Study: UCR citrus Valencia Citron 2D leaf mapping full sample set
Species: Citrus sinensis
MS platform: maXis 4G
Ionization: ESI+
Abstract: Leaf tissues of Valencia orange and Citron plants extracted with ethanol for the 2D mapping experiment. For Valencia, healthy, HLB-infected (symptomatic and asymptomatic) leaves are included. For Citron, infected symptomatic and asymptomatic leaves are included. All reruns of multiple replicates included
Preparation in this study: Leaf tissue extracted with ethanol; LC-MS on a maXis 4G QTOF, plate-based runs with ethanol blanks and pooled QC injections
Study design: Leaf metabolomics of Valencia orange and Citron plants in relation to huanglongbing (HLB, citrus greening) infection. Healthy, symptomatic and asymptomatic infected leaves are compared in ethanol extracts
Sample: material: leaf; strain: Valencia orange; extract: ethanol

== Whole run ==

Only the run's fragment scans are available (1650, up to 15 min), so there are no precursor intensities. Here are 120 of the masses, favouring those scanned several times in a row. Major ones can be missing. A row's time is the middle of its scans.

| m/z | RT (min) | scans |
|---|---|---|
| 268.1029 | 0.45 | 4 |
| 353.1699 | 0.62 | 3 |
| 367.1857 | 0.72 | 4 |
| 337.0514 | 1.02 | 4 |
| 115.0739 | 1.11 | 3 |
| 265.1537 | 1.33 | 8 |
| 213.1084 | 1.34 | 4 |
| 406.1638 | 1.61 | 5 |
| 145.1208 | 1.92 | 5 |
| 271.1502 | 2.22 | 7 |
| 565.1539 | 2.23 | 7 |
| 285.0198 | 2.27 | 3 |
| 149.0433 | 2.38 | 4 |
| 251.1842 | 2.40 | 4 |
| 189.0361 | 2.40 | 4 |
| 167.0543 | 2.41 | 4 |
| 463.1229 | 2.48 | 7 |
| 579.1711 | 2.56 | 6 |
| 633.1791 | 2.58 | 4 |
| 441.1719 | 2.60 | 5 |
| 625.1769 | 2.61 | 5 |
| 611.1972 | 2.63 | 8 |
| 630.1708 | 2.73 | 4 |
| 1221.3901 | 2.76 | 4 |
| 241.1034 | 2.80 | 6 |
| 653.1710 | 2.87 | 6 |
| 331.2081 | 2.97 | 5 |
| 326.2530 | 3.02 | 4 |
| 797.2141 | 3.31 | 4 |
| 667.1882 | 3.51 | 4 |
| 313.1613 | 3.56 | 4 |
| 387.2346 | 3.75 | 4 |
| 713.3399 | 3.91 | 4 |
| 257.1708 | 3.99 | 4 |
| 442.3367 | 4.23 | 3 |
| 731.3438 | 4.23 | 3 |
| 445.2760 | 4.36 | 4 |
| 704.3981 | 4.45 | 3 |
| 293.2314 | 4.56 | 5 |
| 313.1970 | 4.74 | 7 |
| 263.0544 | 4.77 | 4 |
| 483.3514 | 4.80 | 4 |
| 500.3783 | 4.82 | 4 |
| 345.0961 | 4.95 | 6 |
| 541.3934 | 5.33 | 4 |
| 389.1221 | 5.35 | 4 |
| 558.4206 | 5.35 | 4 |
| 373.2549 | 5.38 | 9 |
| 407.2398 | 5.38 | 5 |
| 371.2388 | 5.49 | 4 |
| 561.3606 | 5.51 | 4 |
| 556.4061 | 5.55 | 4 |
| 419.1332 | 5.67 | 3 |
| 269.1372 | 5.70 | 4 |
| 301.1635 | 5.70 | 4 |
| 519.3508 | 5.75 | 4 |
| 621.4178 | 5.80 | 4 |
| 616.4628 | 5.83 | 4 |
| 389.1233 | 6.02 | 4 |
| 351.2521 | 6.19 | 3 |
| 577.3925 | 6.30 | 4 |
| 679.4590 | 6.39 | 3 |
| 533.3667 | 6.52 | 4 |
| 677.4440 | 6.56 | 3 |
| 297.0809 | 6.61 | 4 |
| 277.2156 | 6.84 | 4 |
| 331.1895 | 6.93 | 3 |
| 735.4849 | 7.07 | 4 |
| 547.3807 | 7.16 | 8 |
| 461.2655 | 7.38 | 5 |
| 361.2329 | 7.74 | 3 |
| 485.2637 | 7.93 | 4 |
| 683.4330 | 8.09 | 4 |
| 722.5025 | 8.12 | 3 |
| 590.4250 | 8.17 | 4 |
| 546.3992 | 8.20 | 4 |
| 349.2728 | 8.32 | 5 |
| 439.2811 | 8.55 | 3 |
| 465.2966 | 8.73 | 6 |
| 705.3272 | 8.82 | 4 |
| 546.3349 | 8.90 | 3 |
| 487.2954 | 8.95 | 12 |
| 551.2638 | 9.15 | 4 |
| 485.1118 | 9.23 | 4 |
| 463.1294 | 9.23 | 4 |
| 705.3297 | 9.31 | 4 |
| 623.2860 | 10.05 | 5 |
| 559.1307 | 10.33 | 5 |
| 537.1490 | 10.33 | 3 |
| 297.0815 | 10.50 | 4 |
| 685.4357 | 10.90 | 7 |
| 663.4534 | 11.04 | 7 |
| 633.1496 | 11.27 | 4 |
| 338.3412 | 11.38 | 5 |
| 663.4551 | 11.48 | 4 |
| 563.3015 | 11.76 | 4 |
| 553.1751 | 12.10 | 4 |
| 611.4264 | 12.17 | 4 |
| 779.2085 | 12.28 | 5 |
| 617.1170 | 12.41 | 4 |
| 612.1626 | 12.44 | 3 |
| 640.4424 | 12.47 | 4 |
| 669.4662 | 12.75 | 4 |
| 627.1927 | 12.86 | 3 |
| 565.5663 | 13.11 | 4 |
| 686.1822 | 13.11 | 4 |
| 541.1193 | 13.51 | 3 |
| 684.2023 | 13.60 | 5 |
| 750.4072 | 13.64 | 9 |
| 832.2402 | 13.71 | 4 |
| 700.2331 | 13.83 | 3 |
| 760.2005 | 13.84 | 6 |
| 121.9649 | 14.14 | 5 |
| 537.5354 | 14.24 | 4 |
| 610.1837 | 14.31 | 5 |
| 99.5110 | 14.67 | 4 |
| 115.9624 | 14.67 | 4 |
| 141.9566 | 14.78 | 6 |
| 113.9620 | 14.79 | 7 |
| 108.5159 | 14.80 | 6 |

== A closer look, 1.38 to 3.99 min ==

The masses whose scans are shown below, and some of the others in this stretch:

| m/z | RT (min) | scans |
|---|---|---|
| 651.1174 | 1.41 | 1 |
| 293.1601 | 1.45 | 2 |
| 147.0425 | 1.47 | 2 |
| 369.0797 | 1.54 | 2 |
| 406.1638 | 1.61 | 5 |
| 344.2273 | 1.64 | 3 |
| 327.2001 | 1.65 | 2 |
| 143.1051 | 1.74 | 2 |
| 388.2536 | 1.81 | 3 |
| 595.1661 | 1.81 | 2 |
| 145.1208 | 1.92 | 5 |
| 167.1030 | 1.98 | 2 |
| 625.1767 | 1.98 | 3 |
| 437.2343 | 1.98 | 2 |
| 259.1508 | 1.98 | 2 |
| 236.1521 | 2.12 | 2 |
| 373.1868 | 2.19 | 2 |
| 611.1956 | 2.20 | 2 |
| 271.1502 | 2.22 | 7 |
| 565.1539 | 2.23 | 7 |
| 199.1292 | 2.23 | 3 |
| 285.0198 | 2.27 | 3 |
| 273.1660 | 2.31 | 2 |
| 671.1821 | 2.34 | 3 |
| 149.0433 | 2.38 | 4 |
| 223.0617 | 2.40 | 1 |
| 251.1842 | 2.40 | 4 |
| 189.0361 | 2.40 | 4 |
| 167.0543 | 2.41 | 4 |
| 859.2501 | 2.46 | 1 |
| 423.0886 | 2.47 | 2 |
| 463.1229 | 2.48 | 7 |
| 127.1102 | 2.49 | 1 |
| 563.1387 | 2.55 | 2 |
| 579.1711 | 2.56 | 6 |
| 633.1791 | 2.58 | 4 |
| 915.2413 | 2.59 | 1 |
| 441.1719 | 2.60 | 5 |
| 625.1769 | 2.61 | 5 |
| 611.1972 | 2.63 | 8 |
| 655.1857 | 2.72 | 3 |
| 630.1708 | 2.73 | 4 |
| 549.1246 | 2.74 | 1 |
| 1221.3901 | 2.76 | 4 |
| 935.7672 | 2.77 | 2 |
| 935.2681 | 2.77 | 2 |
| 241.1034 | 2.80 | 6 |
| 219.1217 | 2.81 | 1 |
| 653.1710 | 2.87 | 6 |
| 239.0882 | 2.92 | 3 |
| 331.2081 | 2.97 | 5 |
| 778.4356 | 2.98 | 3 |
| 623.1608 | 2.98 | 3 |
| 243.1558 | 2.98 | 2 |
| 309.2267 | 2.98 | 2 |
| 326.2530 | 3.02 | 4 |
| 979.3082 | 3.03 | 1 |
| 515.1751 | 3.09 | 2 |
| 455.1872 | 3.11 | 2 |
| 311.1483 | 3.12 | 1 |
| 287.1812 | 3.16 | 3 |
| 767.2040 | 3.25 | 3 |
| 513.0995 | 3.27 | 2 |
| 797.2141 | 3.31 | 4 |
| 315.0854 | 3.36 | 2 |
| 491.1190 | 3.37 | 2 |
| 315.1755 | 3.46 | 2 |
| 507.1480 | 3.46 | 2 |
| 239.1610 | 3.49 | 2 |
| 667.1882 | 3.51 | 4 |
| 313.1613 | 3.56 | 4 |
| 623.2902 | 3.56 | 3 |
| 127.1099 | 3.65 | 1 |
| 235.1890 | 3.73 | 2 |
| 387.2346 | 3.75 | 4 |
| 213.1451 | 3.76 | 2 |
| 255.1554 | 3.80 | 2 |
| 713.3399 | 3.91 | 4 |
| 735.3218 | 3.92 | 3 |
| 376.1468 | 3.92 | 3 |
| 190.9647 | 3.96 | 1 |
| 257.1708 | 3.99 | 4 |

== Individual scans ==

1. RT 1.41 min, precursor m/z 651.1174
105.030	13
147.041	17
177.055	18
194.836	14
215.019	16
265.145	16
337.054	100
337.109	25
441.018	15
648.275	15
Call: Best ion formula, uncertain: C26H28NaO18+. A better scan would help confirm this.

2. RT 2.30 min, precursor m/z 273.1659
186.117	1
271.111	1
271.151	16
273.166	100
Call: Best ion formula, uncertain: C12H26NaO5+. This ion alone may not settle the call.

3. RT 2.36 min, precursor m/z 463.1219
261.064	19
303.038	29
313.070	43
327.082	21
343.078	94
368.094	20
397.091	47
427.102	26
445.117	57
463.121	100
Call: Ion formula C22H23O11+; adduct and structure open. A better scan would help confirm this.

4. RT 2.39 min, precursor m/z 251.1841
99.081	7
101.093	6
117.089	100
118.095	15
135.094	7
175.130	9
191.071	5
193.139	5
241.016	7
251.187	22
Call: Best ion formula, uncertain: C12H27O5+. A better scan would help confirm this. Much of the strong signal is not assigned to this ion.

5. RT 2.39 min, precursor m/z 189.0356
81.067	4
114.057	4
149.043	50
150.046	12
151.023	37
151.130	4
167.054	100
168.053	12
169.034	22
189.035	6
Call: Reads as siloxane background ion.

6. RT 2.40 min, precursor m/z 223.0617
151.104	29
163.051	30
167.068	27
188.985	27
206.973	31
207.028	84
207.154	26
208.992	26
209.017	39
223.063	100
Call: No formula scored well. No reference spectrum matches.

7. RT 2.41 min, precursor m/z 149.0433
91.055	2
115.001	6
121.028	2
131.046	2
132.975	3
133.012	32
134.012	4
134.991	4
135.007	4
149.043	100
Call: Best ion formula, uncertain: C5H9O5+. A better scan would help confirm this.
Assigned peaks:
133.012: C4H5O5+ (loss of CH4)
149.043: C5H9O5+ precursor

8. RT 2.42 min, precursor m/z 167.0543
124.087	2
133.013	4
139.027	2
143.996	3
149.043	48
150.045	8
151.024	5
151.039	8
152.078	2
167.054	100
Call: Reads as siloxane background ion.

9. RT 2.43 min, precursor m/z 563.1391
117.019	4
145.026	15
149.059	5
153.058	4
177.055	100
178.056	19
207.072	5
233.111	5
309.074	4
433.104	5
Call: Best ion formula, uncertain: C26H27O14+. A better scan would help confirm this.
Chance of each structure for C26H26O14 [M+H]+:
COc1cc(C=CC(=O)OC(C(=O)O)C(O)C(OC(=O)C=Cc2ccc(O)c(OC)c2)C(O)C(=O)O)ccc1O (0.14)
something else (0.86)
Assigned peaks:
149.059: C9H9O2+
177.055: C10H9O3+
309.074: C18H13O5+

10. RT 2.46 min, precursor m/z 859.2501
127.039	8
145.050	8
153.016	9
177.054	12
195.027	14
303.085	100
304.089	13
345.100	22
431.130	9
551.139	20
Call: C37H47O23+; most likely C37H46O23 as [M+H]+. No structure assigned.
Assigned peaks:
127.039: C6H7O3+
177.054: C10H9O3+
303.085: C16H15O6+
345.100: C11H21O12+
431.130: C22H23O9+
551.139: C25H27O14+

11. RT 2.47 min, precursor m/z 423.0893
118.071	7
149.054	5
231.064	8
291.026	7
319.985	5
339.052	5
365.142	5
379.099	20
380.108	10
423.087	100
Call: Best ion formula, uncertain: C17H20NaO11+. A better scan would help confirm this.

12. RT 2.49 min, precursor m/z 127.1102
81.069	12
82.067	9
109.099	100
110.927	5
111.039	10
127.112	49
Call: Mass differences fit H2O to 109.099, C2H6O to 81.069. No formula scored well. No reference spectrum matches.

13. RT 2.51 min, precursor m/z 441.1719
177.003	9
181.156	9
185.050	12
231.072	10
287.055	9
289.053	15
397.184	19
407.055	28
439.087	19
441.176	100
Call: No formula scored well. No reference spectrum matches.

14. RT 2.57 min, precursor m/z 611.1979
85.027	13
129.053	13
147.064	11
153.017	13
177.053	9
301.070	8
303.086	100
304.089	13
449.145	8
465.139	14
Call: Formula C28H34O15, ion [M+H]+. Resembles Hesperidin (COc1ccc(C2CC(=O)c3c(O)cc(OC4OC(COC5OC(C)C(O)C(O)C5O)C(O)C(O)C4O)cc3O2)cc1O) but not peak for peak; possibly an isomer. Ambiguous: 7-[(2-O-alpha-L-Rhamnopyranosyl-beta-D-glucopyranosyl)oxy]-4',5-dihydroxy-3'-methoxyflavanone (COc1cc(C2CC(=O)c3c(O)cc(OC4OC(CO)C(O)C(O)C4OC4OC(C)C(O)C(O)C4O)cc3O2)ccc1O) fits too.
Assigned peaks:
153.017: C7H5O4+
303.086: C16H15O6+
449.145: C22H25O10+
465.139: C22H25O11+

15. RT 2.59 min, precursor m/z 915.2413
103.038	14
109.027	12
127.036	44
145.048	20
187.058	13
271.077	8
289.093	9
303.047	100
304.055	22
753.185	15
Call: Best ion formula, uncertain: C39H47O25+. A better scan would help confirm this.

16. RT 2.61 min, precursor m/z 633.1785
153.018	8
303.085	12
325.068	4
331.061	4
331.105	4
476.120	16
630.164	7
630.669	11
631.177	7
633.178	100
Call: Appears at about the same time as scan 14, and the two masses fit one molecule, C28H34O15, as [M+H]+ there and [M+Na]+ here. The ion is then C28H34NaO15+.

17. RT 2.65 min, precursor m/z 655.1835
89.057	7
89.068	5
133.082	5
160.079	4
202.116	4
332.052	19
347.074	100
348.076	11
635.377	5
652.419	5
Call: Best ion formula, uncertain: C29H35O17+. Likely class: Flavonoids.
Assigned peaks:
332.052: C16H12O8+•
347.074: C17H15O8+

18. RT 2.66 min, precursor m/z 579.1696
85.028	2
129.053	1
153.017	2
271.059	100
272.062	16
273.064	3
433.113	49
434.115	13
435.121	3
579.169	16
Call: Tentatively Isorhoifolin, CC1OC(OCC2OC(Oc3cc(O)c4c(=O)cc(-c5ccc(O)cc5)oc4c3)C(O)C(O)C2O)C(O)C(O)C1O or a related isomer (C27H30O14, [M+H]+).
Assigned peaks:
271.059: C15H11O5+
433.113: C21H21O10+
579.169: C27H31O14+ precursor

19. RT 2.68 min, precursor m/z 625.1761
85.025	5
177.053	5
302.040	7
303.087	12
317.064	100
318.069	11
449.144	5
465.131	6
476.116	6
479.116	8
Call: Ion formula C28H33O16+; adduct and structure open. A better scan would help confirm this.
Assigned peaks:
317.064: C16H13O7+
449.144: C22H25O10+
479.116: C22H23O12+

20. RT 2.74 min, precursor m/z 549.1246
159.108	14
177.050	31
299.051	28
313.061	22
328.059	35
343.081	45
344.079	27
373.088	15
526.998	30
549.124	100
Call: Ion formula C25H25O14+; adduct and structure open. A better scan would help confirm this.

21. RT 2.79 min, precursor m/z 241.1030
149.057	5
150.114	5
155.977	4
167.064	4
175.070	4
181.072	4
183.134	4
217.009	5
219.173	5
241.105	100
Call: Best ion formula, uncertain: C10H18NaO5+. This ion alone may not settle the call.

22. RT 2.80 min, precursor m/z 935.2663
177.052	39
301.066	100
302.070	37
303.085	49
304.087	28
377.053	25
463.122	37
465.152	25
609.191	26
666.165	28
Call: Best ion formula, uncertain: C39H51O26+. A better scan would help confirm this.
Assigned peaks:
303.085: C16H15O6+
304.087: C23H12O+•
463.122: C22H23O11+
465.152: C26H25O8+

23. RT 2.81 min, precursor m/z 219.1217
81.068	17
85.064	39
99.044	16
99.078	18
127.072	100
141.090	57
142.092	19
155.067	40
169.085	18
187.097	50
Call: Ion formula C10H19O5+; adduct and structure open. A better scan would help confirm this.

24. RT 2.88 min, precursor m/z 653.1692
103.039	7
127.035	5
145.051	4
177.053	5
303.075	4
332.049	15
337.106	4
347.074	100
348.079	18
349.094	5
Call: C29H33O17+; most likely C29H32O17 as [M+H]+. No structure assigned. A better scan would help confirm this.
Assigned peaks:
103.039: C4H7O3+
177.053: C10H9O3+
347.074: C17H15O8+

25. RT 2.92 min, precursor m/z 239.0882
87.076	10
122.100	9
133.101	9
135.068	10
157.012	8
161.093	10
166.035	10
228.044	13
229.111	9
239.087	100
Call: Best ion formula, uncertain: C10H16NaO5+. This ion alone may not settle the call.

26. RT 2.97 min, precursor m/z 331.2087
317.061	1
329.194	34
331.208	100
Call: Best ion formula, uncertain: C15H32NaO6+. This ion alone may not settle the call.

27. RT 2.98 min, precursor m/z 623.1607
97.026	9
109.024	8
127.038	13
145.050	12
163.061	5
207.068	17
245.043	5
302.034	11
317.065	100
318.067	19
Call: C28H31O16+; most likely C28H30O16 as [M+H]+. No structure assigned. Likely class: Flavonoids.
Assigned peaks:
127.038: C6H7O3+
245.043: C13H9O5+
317.065: C16H13O7+

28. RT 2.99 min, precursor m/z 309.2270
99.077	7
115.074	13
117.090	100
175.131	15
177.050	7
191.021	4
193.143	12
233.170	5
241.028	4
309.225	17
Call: C15H33O6+; most likely C15H32O6 as [M+H]+. No structure assigned. A better scan would help confirm this.
Chance of each structure for C15H32O6 [M+H]+:
PPG (5), CC(O)COC(C)COC(C)COC(C)COC(C)CO (0.16)
CC(O)COC(C)COCC(C)OCC(C)OCC(C)O (0.04)
something else (0.80)
Assigned peaks:
115.074: C6H11O2+
117.090: C6H13O2+
193.143: C9H21O4+
309.225: C15H33O6+ precursor

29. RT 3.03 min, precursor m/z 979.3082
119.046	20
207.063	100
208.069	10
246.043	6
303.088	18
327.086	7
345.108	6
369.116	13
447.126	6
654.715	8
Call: Best ion formula, uncertain: C45H55O24+. A better scan would help confirm this.

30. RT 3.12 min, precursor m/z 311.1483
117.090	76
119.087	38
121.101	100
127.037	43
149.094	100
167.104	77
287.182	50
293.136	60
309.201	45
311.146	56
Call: By mass alone: 121.101 C9H13+. No formula scored well. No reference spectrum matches.

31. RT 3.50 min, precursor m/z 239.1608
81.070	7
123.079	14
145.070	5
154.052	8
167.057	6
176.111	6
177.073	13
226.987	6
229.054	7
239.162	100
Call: No formula scored well. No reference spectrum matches.

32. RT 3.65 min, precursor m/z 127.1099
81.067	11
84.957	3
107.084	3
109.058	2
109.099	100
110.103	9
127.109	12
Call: Mass differences fit H2O to 109.099, C2H6O to 81.067. No formula scored well. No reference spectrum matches.

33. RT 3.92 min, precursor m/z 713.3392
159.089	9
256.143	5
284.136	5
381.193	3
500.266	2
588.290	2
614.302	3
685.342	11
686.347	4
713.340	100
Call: C37H45N8O7+; most likely C37H44N8O7 as [M+H]+. No structure assigned.
Chance of each structure for C37H44N8O7 [M+H]+:
CC1NC(=O)CNC(=O)CNC(=O)C(Cc2ccccc2)NC(=O)C(Cc2c[nH]c3ccccc23)NC(=O)C2CCCN2C(=O)C2CCCN2C1=O (in silico) (0.21)
something else (0.79)
Assigned peaks:
256.143: C15H18N3O+
588.290: C31H38N7O5+
685.342: C36H45N8O6+ (loss of CO)
713.340: C37H45N8O7+ precursor

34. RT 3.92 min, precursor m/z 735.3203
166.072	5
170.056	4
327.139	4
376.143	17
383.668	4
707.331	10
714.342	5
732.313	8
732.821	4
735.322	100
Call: Elutes with scan 33, and the two masses fit one molecule, C37H44N8O7, as [M+H]+ there and [M+Na]+ here. So this ion is probably C37H44N8NaO7+.
Assigned peaks:
166.072: C6H8N5O+
170.056: C6H8N3O3+
376.143: C25H18N3O+
735.322: C37H44N8NaO7+ precursor

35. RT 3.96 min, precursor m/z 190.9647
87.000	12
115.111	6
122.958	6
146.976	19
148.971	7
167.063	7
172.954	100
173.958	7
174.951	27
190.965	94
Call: Reads as inorganic or metal-containing ion.

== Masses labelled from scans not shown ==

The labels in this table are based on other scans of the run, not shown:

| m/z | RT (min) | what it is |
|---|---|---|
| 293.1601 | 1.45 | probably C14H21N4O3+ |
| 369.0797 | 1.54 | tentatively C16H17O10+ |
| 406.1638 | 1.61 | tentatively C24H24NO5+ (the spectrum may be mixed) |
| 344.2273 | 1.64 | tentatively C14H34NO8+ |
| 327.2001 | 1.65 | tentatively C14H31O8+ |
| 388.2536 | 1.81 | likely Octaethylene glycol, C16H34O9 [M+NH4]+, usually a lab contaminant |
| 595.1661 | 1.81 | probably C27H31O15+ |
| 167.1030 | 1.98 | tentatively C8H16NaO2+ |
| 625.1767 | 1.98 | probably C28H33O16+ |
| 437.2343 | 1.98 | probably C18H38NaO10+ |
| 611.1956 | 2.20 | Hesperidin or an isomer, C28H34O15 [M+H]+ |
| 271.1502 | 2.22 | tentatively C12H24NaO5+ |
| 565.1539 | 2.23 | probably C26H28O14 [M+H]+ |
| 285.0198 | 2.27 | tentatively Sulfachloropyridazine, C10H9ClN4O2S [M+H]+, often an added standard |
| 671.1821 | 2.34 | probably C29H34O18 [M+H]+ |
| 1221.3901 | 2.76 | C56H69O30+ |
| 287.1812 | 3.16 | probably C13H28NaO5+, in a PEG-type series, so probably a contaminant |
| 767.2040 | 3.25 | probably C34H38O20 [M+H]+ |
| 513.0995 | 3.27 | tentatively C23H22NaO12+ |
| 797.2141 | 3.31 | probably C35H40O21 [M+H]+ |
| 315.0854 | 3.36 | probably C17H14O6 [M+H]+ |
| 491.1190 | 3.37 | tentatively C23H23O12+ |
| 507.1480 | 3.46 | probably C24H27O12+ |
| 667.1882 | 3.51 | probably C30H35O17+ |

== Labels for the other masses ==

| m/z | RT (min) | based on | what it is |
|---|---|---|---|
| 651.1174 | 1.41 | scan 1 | tentatively C26H28NaO18+ |
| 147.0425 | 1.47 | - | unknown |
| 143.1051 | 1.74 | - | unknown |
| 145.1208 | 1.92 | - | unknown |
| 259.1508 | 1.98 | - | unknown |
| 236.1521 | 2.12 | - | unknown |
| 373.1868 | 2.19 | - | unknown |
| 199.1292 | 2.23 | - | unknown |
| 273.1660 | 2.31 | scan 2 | tentatively C12H26NaO5+ |
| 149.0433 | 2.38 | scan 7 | tentatively C5H9O5+ |
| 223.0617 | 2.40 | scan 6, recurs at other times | unknown (perhaps background, or a peak's tail) |
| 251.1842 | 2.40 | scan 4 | tentatively C12H27O5+ (the spectrum may be mixed) |
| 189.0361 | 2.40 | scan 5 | probably a siloxane background ion |
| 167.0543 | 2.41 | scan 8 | probably a siloxane background ion |
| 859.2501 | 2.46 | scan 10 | probably C37H46O23 [M+H]+ |
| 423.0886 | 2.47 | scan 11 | tentatively C17H20NaO11+ |
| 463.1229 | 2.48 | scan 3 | probably C22H23O11+ |
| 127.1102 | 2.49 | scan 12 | unknown |
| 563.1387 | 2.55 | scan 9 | tentatively C26H27O14+ |
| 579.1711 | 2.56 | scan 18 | tentatively Isorhoifolin or an isomer, C27H30O14 [M+H]+ |
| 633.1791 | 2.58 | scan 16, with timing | probably [M+Na]+ of the molecule that gives 611.1972 (tentatively Hesperidin or an isomer) |
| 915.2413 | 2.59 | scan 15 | tentatively C39H47O25+ |
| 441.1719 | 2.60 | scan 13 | unknown |
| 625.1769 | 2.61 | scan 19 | probably C28H33O16+ |
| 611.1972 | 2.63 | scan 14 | tentatively Hesperidin or an isomer, C28H34O15 [M+H]+ |
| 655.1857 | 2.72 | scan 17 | tentatively C29H35O17+ |
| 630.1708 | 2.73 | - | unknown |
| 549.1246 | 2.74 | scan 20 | probably C25H25O14+ |
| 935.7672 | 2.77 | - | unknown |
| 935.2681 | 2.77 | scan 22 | tentatively C39H51O26+ |
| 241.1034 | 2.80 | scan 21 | tentatively C10H18NaO5+ |
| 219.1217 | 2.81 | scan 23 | probably C10H19O5+ |
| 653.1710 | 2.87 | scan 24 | probably C29H32O17 [M+H]+ |
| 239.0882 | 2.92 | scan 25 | tentatively C10H16NaO5+ |
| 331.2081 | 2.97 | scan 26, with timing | probably [M+Na]+ of the molecule that gives 309.2267 (C15H32O6) |
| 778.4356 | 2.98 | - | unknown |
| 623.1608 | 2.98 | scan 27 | probably C28H30O16 [M+H]+ |
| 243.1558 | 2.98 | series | likely a PEG-type polymer or detergent, in a series 44.026 Da apart in neutral mass |
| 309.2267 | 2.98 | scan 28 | probably C15H32O6 [M+H]+ |
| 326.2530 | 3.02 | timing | probably [M+NH4]+ of the molecule that gives 309.2267 (C15H32O6) |
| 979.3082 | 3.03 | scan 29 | tentatively C45H55O24+ |
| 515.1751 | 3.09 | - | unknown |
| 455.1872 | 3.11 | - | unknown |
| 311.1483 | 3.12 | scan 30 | unknown |
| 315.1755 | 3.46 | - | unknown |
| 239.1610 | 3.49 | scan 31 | unknown |
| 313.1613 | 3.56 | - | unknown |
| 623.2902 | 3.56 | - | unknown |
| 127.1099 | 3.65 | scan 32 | unknown |
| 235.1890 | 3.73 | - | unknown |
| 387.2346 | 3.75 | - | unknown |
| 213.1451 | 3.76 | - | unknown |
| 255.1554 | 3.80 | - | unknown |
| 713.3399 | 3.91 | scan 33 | probably C37H44N8O7 [M+H]+ |
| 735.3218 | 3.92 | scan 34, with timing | probably [M+Na]+ of the molecule that gives 713.3399 (C37H44N8O7) |
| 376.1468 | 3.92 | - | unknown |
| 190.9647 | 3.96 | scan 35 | probably an inorganic or metal-containing ion |
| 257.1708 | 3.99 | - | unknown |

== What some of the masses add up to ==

- At 2.63 min, 2 masses probably come from one molecule, tentatively Hesperidin or an isomer (C28H34O15): 611.1972 [M+H]+ and 633.1791 [M+Na]+.
- At 2.98 min, 3 masses probably come from one molecule, C15H32O6: 309.2267 [M+H]+, 331.2081 [M+Na]+ and 326.2530 [M+NH4]+.
- At 3.91 min, 2 masses probably come from one molecule, C37H44N8O7: 713.3399 [M+H]+ and 735.3218 [M+Na]+.